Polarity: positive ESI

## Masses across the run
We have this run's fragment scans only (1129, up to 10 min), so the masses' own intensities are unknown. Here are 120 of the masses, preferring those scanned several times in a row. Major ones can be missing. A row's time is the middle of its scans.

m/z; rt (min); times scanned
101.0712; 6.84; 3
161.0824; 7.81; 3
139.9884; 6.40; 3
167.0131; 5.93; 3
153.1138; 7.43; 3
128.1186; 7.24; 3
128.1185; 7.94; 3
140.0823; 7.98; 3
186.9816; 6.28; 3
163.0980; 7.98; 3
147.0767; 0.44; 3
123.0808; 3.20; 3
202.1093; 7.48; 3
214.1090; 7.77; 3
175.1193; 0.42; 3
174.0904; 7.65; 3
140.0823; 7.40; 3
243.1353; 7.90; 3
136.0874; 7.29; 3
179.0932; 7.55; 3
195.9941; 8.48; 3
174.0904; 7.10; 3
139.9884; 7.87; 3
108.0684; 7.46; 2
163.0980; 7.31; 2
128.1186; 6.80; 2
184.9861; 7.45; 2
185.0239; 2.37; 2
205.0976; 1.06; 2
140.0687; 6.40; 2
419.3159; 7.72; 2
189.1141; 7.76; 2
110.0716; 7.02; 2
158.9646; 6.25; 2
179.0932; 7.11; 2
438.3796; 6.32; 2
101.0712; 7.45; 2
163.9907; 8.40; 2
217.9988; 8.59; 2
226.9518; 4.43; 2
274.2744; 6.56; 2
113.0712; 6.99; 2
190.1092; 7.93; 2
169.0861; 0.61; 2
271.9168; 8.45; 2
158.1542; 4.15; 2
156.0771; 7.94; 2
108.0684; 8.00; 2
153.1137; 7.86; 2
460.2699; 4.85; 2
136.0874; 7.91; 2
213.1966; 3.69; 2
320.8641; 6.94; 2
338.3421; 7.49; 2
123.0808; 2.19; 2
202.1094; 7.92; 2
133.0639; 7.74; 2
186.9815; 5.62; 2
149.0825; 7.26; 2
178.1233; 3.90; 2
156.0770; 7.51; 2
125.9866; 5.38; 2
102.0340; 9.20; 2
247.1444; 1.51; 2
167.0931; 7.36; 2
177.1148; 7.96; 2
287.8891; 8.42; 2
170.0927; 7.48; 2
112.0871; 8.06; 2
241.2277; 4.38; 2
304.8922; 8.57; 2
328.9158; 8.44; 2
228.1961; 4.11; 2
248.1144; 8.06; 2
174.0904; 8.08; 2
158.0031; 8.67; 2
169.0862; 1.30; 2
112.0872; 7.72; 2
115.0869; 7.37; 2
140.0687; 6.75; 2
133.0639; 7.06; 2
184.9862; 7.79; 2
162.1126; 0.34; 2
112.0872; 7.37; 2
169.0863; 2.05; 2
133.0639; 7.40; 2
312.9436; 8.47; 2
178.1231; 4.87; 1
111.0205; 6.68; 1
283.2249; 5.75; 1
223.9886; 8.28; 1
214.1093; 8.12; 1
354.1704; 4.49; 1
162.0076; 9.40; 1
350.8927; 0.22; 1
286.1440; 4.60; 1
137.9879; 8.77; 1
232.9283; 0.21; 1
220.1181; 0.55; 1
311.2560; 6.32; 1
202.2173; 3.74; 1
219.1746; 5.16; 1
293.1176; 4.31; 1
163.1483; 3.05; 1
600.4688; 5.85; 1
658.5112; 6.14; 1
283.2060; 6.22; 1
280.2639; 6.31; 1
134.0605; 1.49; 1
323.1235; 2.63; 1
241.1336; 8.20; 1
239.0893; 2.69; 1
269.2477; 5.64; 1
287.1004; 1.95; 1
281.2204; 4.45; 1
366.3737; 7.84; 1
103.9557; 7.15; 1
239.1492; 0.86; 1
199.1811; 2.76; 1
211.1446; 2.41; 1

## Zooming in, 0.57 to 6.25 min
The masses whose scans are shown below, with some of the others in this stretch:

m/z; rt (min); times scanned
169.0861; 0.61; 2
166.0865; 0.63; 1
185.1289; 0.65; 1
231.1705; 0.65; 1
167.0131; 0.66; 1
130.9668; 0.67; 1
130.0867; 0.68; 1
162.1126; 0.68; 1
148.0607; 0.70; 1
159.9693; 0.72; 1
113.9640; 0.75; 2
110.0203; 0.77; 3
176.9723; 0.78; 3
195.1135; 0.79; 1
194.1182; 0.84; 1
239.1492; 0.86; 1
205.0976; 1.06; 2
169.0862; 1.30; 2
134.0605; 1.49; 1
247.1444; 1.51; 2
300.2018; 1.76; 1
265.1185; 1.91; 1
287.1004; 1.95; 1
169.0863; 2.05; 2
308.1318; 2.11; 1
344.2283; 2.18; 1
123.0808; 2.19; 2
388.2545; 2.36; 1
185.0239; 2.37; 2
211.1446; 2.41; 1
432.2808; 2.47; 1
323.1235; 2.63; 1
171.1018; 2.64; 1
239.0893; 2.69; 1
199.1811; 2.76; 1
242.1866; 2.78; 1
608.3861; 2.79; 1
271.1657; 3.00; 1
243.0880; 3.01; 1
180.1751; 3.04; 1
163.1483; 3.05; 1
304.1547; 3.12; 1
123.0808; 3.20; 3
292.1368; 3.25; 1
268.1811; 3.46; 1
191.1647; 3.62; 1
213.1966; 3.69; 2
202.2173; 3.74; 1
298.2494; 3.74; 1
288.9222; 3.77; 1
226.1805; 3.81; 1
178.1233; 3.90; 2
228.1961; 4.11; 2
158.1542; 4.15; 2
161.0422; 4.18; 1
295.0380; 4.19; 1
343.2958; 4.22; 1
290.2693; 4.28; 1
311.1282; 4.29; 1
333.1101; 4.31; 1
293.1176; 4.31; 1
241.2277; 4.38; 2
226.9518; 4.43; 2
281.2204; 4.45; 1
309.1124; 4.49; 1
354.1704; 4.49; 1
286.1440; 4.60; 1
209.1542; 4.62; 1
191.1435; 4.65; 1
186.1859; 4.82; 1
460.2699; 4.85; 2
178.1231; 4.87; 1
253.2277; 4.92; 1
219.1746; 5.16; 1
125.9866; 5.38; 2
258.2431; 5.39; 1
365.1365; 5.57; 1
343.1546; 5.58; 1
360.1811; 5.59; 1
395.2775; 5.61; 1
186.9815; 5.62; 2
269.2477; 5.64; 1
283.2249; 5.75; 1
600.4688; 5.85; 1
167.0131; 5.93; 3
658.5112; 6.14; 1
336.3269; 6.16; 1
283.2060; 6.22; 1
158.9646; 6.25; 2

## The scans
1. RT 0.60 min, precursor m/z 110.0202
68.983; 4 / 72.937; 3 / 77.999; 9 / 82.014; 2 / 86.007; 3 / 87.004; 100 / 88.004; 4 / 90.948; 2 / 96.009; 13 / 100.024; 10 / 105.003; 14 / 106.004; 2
Likely inorganic or metal-containing ion.

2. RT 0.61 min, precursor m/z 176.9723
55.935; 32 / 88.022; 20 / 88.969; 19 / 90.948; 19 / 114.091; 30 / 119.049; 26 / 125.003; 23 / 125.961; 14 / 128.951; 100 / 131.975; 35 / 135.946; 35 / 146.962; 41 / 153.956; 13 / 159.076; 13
Likely inorganic or metal-containing ion.

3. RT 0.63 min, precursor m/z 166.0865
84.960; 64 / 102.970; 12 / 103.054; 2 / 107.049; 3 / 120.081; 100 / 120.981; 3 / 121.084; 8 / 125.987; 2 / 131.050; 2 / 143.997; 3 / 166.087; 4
[M+H]+ of C9H11NO2, probably Phenylalanine, NC(Cc1ccccc1)C(=O)O.
Structure candidates for C9H11NO2 [M+H]+, most likely first: Phenylalanine, NC(Cc1ccccc1)C(=O)O, p=0.83 | other, p=0.17
Peaks: m/z 120.081 C8H10N+ phenylalanine immonium | m/z 166.087 precursor

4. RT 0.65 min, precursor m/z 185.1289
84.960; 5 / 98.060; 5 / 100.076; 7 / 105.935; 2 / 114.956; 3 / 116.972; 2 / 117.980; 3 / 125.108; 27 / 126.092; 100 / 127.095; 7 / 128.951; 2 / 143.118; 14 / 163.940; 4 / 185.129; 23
[M+H]+ of C9H16N2O2; best candidate, uncertain: N-[3-(2-oxopyrrolidin-1-yl)propyl]acetamide, CC(=O)NCCCN1CCCC1=O.
Structure candidates for C9H16N2O2 [M+H]+, most likely first: N-[3-(2-oxopyrrolidin-1-yl)propyl]acetamide, CC(=O)NCCCN1CCCC1=O, p=0.64 | other, p=0.36
Peaks: m/z 98.060 C5H8NO+ | m/z 100.076 C5H10NO+ | m/z 125.108 C7H13N2+ | m/z 126.092 C7H12NO+ | m/z 143.118 C7H15N2O+ | m/z 185.129 precursor

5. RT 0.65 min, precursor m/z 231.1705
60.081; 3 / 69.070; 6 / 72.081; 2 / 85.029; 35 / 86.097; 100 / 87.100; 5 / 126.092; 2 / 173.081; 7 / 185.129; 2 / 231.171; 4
C11H23N2O3+; most likely C11H22N2O3 as [M+H]+. No structure assigned. Likely class: Carboxylic acids and derivatives.
Structure candidates for C11H22N2O3 [M+H]+, most likely first: H-Ile-Val-OH, CCC(C)C(N)C(=O)NC(C(=O)O)C(C)C, p=0.11 | Leucylvaline, CC(C)CC(N)C(=O)NC(C(=O)O)C(C)C, p=0.05 | other, p=0.84
Peaks: m/z 69.070 C5H9+ | m/z 85.029 C4H5O2+ | m/z 86.097 C5H12N+ | m/z 231.171 precursor

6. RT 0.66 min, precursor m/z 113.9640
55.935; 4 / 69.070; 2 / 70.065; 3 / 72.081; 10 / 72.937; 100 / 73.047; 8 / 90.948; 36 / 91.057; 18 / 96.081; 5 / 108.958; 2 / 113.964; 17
Reads as iron adduct ion (FeC2H4NO+).

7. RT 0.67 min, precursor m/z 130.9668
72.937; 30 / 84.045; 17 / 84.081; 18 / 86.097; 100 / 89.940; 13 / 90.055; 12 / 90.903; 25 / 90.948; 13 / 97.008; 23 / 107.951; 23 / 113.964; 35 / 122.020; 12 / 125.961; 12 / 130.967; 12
Reads as iron adduct ion (FeC2H5NO2+).

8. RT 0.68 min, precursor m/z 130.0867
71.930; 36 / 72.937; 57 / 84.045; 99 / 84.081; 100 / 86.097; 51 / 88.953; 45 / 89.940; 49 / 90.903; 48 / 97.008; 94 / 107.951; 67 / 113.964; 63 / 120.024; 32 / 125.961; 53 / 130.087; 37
C6H12NO2+; most likely C6H11NO2 as [M+H]+. No structure assigned. Some main peaks are unassigned, so the spectrum may be mixed.

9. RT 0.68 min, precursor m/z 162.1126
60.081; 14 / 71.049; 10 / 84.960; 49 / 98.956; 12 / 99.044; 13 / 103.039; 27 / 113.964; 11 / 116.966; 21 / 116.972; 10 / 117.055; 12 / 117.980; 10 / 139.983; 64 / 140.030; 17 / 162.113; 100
Ion formula C7H16NO3+; adduct and structure open. Some main peaks are unassigned, so the spectrum may be mixed.

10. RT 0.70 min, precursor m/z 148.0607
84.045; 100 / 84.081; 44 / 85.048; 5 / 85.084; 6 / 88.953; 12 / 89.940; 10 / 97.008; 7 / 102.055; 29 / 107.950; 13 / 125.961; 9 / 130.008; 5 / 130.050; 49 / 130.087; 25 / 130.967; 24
[M+H]+ of C5H9NO4, probably glutamic acid, NC(CCC(=O)O)C(=O)O. Likely class: Carboxylic acids and derivatives. A better scan would help confirm this.
Structure candidates for C5H9NO4 [M+H]+, most likely first: glutamic acid, NC(CCC(=O)O)C(=O)O, p=0.89 | other, p=0.11
Peaks: m/z 84.045 C4H6NO+ | m/z 102.055 C4H8NO2+ | m/z 130.050 C5H8NO3+

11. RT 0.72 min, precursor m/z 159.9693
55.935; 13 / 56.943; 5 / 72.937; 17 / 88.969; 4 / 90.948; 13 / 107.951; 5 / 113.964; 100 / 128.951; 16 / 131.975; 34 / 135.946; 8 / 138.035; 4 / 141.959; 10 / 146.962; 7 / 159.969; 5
Likely inorganic or metal-containing ion.

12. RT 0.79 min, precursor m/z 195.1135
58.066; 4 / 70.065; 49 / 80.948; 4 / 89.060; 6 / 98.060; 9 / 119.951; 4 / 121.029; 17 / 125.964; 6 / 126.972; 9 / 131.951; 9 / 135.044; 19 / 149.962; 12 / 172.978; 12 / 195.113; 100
[M+H]+ of C10H14N2O2; a weak lead is O=C1C2CCCN2C(=O)C2CCCN12 or something close to it.
Peaks: m/z 58.066 C3H8N+ | m/z 70.065 C4H8N+ | m/z 98.060 C5H8NO+ | m/z 121.029 C7H5O2+ | m/z 135.044 C8H7O2+ | m/z 195.113 precursor

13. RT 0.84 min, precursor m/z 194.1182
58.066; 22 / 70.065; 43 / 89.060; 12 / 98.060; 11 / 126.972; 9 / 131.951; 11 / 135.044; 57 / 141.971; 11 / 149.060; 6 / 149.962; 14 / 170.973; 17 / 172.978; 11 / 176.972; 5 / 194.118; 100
Ion formula probably C11H16NO2+.
Peaks: m/z 58.066 C3H8N+ | m/z 70.065 C4H8N+ | m/z 98.060 C5H8NO+ | m/z 135.044 C8H7O2+ | m/z 149.060 C9H9O2+ | m/z 194.118 precursor

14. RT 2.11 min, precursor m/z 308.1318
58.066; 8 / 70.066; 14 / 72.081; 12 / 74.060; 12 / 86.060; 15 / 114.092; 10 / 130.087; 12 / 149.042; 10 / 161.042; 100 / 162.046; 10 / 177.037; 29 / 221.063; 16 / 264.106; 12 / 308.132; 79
C16H22NO3S+; most likely C16H21NO3S as [M+H]+. No structure assigned. Likely class: Benzothiophenes.
Peaks: m/z 58.066 C3H8N+ | m/z 70.066 C4H8N+ | m/z 72.081 C4H10N+ | m/z 74.060 C3H8NO+ | m/z 86.060 C4H8NO+ | m/z 114.092 C6H12NO+ | m/z 130.087 C6H12NO2+ | m/z 149.042 C9H9S+ | m/z 161.042 C10H9S+ | m/z 177.037 C10H9OS+ | m/z 221.063 C12H13O2S+ | m/z 264.106 C14H18NO2S+ | m/z 308.132 precursor

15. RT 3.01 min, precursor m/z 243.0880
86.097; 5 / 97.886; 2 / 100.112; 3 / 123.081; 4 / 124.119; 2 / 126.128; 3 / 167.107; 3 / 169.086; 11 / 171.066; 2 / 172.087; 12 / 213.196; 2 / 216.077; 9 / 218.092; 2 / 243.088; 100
[M+H]+ of C12H10N4O2; a weak lead is lumichrome, Cc1cc2nc3[nH]c(=O)[nH]c(=O)c3nc2cc1C or something close to it.

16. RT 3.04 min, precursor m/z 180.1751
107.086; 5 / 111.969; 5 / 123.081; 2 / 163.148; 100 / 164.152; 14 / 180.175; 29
Ion formula C12H22N+; adduct and structure open. Likely class: Organonitrogen compounds.
Peaks: m/z 107.086 C8H11+ | m/z 163.148 C12H19+ | m/z 180.175 precursor

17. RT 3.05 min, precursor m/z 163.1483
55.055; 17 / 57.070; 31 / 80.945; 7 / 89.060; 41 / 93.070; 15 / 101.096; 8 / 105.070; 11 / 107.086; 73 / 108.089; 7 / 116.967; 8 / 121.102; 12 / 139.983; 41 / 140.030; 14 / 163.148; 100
Ion formula C12H19+; adduct and structure open.
Peaks: m/z 55.055 C4H7+ | m/z 57.070 C4H9+ | m/z 93.070 C7H9+ | m/z 105.070 C8H9+ | m/z 107.086 C8H11+ | m/z 121.102 C9H13+ | m/z 163.148 precursor

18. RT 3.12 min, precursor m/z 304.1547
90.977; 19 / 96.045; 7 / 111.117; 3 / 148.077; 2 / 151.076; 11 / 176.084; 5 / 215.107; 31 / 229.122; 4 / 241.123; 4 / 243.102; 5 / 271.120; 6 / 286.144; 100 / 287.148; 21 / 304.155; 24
C17H22NO4+; most likely C17H21NO4 as [M+H]+. No structure assigned.
Peaks: m/z 96.045 C5H6NO+ | m/z 151.076 C9H11O2+ | m/z 215.107 C14H15O2+ | m/z 241.123 C16H17O2+ | m/z 243.102 C15H15O3+ | m/z 286.144 C17H20NO3+ | m/z 304.155 precursor

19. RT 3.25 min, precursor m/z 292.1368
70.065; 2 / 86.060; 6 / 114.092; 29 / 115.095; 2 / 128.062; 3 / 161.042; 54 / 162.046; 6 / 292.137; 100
C16H21NO2S, seen as [M+H]+. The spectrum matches Edonerpic, OC1CN(CCCOCCc2ccc3sccc3c2)C1 (MSI level 2). (Organoheterocyclic compounds / Benzothiophenes).
Peaks: m/z 70.065 C4H8N+ | m/z 86.060 C4H8NO+ (*CN1CC(O)C1) | m/z 114.092 C6H12NO+ (*CCCN1CC(O)C1) | m/z 161.042 C10H9S+ (*CCc1ccc2sccc2c1) | m/z 292.137 precursor

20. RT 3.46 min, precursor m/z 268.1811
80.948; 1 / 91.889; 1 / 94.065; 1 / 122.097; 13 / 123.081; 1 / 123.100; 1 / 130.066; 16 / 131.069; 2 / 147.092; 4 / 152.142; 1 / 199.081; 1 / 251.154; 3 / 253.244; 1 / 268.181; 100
C17H22N3+; most likely C17H21N3 as [M+H]+. No structure assigned. Likely class: Benzene and substituted derivatives.
Peaks: m/z 94.065 C6H8N+ | m/z 122.097 C8H12N+ | m/z 130.066 C9H8N+ | m/z 147.092 C9H11N2+ | m/z 251.154 C17H19N2+ | m/z 268.181 precursor

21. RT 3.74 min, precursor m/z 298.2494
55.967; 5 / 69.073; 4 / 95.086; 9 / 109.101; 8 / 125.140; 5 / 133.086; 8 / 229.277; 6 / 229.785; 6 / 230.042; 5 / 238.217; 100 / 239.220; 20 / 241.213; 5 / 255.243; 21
Precursor loses HNCO to 255.243. Fragments with one fitting formula: 109.101 C8H13+, 95.086 C7H11+. Candidate ion formulas, none certain: C16H32N3O2+ 0.34. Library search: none.

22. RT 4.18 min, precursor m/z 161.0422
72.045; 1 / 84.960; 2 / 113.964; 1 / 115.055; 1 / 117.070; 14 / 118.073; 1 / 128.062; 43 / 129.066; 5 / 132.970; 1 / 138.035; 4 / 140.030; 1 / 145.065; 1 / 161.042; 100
C10H9S+; most likely C10H8S as [M+H]+. No structure assigned.
Structure candidates for C10H8S [M+H]+, most likely first: 2-Naphthalenethiol, Sc1ccc2ccccc2c1, p=0.25 | 3-phenylthiophene, c1ccc(-c2ccsc2)cc1, p=0.06 | 2-phenylthiophene, c1ccc(-c2cccs2)cc1, p=0.04 | other, p=0.65
Peaks: m/z 117.070 C9H9+ | m/z 128.062 C10H8+• | m/z 161.042 precursor

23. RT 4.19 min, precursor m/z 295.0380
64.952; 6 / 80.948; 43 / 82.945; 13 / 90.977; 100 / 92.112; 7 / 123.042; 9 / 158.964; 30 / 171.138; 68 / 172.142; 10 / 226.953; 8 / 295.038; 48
Likely inorganic or metal-containing ion.

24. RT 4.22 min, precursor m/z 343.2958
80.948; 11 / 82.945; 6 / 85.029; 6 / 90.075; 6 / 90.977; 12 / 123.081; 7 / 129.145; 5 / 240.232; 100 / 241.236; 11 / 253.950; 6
Ion formula C19H39N2O3+; adduct and structure open. Likely class: Carboxylic acids and derivatives.
Peaks: m/z 85.029 C4H5O2+ | m/z 123.081 C8H11O+ | m/z 240.232 C15H30NO+

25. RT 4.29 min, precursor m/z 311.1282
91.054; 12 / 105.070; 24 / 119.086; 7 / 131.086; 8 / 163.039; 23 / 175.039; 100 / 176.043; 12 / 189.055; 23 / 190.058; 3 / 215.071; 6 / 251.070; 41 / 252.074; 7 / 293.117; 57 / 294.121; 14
Ion formula C19H19O4+; adduct and structure open. Likely class: Coumarins and derivatives.
Peaks: m/z 91.054 C7H7+ | m/z 105.070 C8H9+ | m/z 119.086 C9H11+ | m/z 131.086 C10H11+ | m/z 163.039 C9H7O3+ | m/z 175.039 C10H7O3+ | m/z 189.055 C11H9O3+ | m/z 215.071 C13H11O3+ | m/z 251.070 C16H11O3+ | m/z 293.117 C19H17O3+

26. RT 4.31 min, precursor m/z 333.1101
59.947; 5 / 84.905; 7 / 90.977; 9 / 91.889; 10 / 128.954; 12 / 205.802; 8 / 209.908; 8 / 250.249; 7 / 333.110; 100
Ion formula C19H18NaO4+; adduct and structure open. This ion alone may not settle the call.

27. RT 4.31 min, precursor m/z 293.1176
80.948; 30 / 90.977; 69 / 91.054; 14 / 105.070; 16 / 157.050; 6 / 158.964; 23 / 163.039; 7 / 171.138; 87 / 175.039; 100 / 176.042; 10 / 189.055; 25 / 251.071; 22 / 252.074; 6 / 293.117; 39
Ion formula C19H17O3+; adduct and structure open. This ion alone may not settle the call. Some main peaks are unassigned, so the spectrum may be mixed.

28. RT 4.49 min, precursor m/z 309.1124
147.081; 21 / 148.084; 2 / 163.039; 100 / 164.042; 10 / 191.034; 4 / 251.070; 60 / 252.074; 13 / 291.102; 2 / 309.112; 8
Ion formula C19H17O4+; adduct and structure open. Likely class: Coumarins and derivatives.
Peaks: m/z 147.081 C10H11O+ | m/z 163.039 C9H7O3+ | m/z 191.034 C10H7O4+ | m/z 251.070 C16H11O3+ | m/z 309.112 precursor

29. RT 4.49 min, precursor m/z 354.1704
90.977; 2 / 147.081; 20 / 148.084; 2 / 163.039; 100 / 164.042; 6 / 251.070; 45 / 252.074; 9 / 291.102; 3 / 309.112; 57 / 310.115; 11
Ion formula probably C21H24NO4+.
Peaks: m/z 147.081 C10H11O+ | m/z 163.039 C9H7O3+ | m/z 251.070 C16H11O3+ | m/z 309.112 C19H17O4+

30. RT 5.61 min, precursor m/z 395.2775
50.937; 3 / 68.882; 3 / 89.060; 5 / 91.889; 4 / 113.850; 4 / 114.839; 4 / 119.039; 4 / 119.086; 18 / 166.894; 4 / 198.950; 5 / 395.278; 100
Fragments with one fitting formula: 119.086 C9H11+, 89.060 C4H9O2+. Possible markers: 89.060 (polyethylene glycol unit). No confident formula. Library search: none.

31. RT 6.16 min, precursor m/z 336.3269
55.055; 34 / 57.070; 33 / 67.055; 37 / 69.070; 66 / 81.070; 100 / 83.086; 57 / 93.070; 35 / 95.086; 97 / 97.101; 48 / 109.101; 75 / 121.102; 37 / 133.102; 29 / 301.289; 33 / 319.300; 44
Ion formula C22H42NO+; adduct and structure open.
Peaks: m/z 55.055 C4H7+ | m/z 57.070 C4H9+ | m/z 67.055 C5H7+ | m/z 69.070 C5H9+ | m/z 81.070 C6H9+ | m/z 83.086 C6H11+ | m/z 93.070 C7H9+ | m/z 95.086 C7H11+ | m/z 97.101 C7H13+ | m/z 109.101 C8H13+ | m/z 121.102 C9H13+ | m/z 133.102 C10H13+ | m/z 301.289 C22H37+ | m/z 319.300 C22H39O+

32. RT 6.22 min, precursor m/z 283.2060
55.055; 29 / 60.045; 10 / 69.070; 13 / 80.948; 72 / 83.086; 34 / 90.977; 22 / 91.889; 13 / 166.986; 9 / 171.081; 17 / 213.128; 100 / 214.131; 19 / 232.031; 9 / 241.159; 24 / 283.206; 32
Ion formula C20H27O+; adduct and structure open.
Structure candidates for C20H26O [M+H]+, most likely first: CC(C)=CCCc1c(C)ccc2cc(C(C)C)c(O)cc12, p=0.16 | 5,5,9-trimethyl-3-propan-2-yl-7,8-dihydro-6H-anthracen-2-ol, Cc1c2c(cc3cc(C(C)C)c(O)cc13)C(C)(C)CCC2, p=0.11 | other, p=0.73
Peaks: m/z 55.055 C4H7+ | m/z 69.070 C5H9+ | m/z 83.086 C6H11+ | m/z 171.081 C12H11O+ | m/z 213.128 C15H17O+ | m/z 241.159 C17H21O+ | m/z 283.206 precursor

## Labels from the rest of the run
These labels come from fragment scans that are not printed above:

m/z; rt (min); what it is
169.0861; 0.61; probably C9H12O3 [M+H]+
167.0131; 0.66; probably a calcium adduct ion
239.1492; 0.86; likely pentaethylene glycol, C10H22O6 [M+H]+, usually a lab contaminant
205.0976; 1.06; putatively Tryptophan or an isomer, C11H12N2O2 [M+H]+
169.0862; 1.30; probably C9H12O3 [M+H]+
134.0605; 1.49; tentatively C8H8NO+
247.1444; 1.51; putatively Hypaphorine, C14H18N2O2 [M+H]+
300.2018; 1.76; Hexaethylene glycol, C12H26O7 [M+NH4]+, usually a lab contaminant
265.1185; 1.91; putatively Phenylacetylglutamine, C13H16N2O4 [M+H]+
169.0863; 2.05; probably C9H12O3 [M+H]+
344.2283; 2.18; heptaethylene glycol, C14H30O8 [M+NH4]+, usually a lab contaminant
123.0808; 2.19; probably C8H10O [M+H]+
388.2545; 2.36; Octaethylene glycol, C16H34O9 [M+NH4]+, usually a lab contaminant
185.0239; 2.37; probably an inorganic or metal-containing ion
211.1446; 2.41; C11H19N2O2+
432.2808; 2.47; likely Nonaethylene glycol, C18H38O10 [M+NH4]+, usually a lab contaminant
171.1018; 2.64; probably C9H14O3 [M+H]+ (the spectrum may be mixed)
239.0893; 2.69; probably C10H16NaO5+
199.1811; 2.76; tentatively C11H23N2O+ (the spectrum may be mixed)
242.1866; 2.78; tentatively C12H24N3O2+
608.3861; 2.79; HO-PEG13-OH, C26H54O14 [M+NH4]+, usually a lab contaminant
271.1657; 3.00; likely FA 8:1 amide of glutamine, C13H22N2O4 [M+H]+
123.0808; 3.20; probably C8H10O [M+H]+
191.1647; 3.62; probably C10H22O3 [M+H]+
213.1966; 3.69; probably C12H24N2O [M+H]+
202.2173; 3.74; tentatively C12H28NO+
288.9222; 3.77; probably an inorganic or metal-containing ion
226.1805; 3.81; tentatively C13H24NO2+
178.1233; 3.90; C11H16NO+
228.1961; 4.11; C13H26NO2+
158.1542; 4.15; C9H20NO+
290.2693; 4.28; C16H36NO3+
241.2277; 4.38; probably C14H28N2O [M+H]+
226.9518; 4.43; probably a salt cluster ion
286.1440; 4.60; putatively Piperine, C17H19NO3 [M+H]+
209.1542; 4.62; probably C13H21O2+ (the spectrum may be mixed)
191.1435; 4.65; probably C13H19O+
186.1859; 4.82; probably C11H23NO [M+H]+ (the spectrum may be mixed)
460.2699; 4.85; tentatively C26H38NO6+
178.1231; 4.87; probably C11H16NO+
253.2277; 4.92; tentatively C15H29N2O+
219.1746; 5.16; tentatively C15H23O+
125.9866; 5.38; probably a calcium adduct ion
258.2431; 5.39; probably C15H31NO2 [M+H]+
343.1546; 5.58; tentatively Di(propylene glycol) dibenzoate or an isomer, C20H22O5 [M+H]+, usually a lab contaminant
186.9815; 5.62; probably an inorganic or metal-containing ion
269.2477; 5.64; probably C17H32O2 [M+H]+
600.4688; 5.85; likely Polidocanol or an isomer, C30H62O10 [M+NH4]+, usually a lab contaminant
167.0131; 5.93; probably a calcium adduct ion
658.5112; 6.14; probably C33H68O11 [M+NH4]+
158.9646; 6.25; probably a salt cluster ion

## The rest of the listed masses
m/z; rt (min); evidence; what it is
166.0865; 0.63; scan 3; likely Phenylalanine, C9H11NO2 [M+H]+
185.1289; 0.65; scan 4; tentatively N-[3-(2-oxopyrrolidin-1-yl)propyl]acetamide, C9H16N2O2 [M+H]+
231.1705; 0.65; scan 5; probably C11H22N2O3 [M+H]+
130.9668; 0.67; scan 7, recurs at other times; probably an iron adduct ion (perhaps background, or a peak's tail)
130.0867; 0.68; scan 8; probably C6H11NO2 [M+H]+ (the spectrum may be mixed)
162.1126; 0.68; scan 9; probably C7H16NO3+ (the spectrum may be mixed)
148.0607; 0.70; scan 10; likely glutamic acid, C5H9NO4 [M+H]+
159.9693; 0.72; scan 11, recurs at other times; probably an inorganic or metal-containing ion (perhaps background, or a peak's tail)
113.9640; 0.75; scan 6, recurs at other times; probably an iron adduct ion (perhaps background, or a peak's tail)
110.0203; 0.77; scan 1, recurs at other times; probably an inorganic or metal-containing ion (perhaps background, or a peak's tail)
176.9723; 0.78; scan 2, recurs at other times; probably an inorganic or metal-containing ion (perhaps background, or a peak's tail)
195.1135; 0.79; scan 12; tentatively O=C1C2CCCN2C(=O)C2CCCN12 or an isomer, C10H14N2O2 [M+H]+
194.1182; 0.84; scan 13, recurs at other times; tentatively C11H16NO2+ (perhaps background, or a peak's tail)
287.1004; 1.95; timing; probably [M+Na]+ of the molecule that gives 265.1185 (putatively Phenylacetylglutamine)
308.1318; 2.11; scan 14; probably C16H21NO3S [M+H]+
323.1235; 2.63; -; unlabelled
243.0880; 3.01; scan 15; tentatively lumichrome or an isomer, C12H10N4O2 [M+H]+
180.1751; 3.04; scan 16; C12H22N+
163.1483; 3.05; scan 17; C12H19+
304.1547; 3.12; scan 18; probably C17H21NO4 [M+H]+
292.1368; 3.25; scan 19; putatively Edonerpic, C16H21NO2S [M+H]+
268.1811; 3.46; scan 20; probably C17H21N3 [M+H]+
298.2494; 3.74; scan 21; unlabelled
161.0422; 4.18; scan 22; probably C10H8S [M+H]+
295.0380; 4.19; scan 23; probably an inorganic or metal-containing ion
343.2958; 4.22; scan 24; C19H39N2O3+
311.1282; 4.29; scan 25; C19H19O4+
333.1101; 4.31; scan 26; probably C19H18NaO4+
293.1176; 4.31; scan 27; probably C19H17O3+ (the spectrum may be mixed)
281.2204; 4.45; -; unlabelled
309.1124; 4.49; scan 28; C19H17O4+
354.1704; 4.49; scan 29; tentatively C21H24NO4+
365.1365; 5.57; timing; probably [M+Na]+ of the molecule that gives 343.1546 (tentatively Di(propylene glycol) dibenzoate or an isomer), usually a lab contaminant
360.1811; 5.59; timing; probably [M+NH4]+ of the molecule that gives 343.1546 (tentatively Di(propylene glycol) dibenzoate or an isomer), usually a lab contaminant
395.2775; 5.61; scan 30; unlabelled
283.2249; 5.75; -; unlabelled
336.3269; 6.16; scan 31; C22H42NO+
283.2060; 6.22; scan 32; C20H27O+

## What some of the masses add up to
- At 1.91 min, 2 masses probably come from one molecule, putatively Phenylacetylglutamine (C13H16N2O4): 265.1185 [M+H]+ and 287.1004 [M+Na]+.
- At 5.58 min, 3 masses probably come from one molecule, tentatively Di(propylene glycol) dibenzoate or an isomer (C20H22O5), usually a lab contaminant: 343.1546 [M+H]+, 365.1365 [M+Na]+ and 360.1811 [M+NH4]+.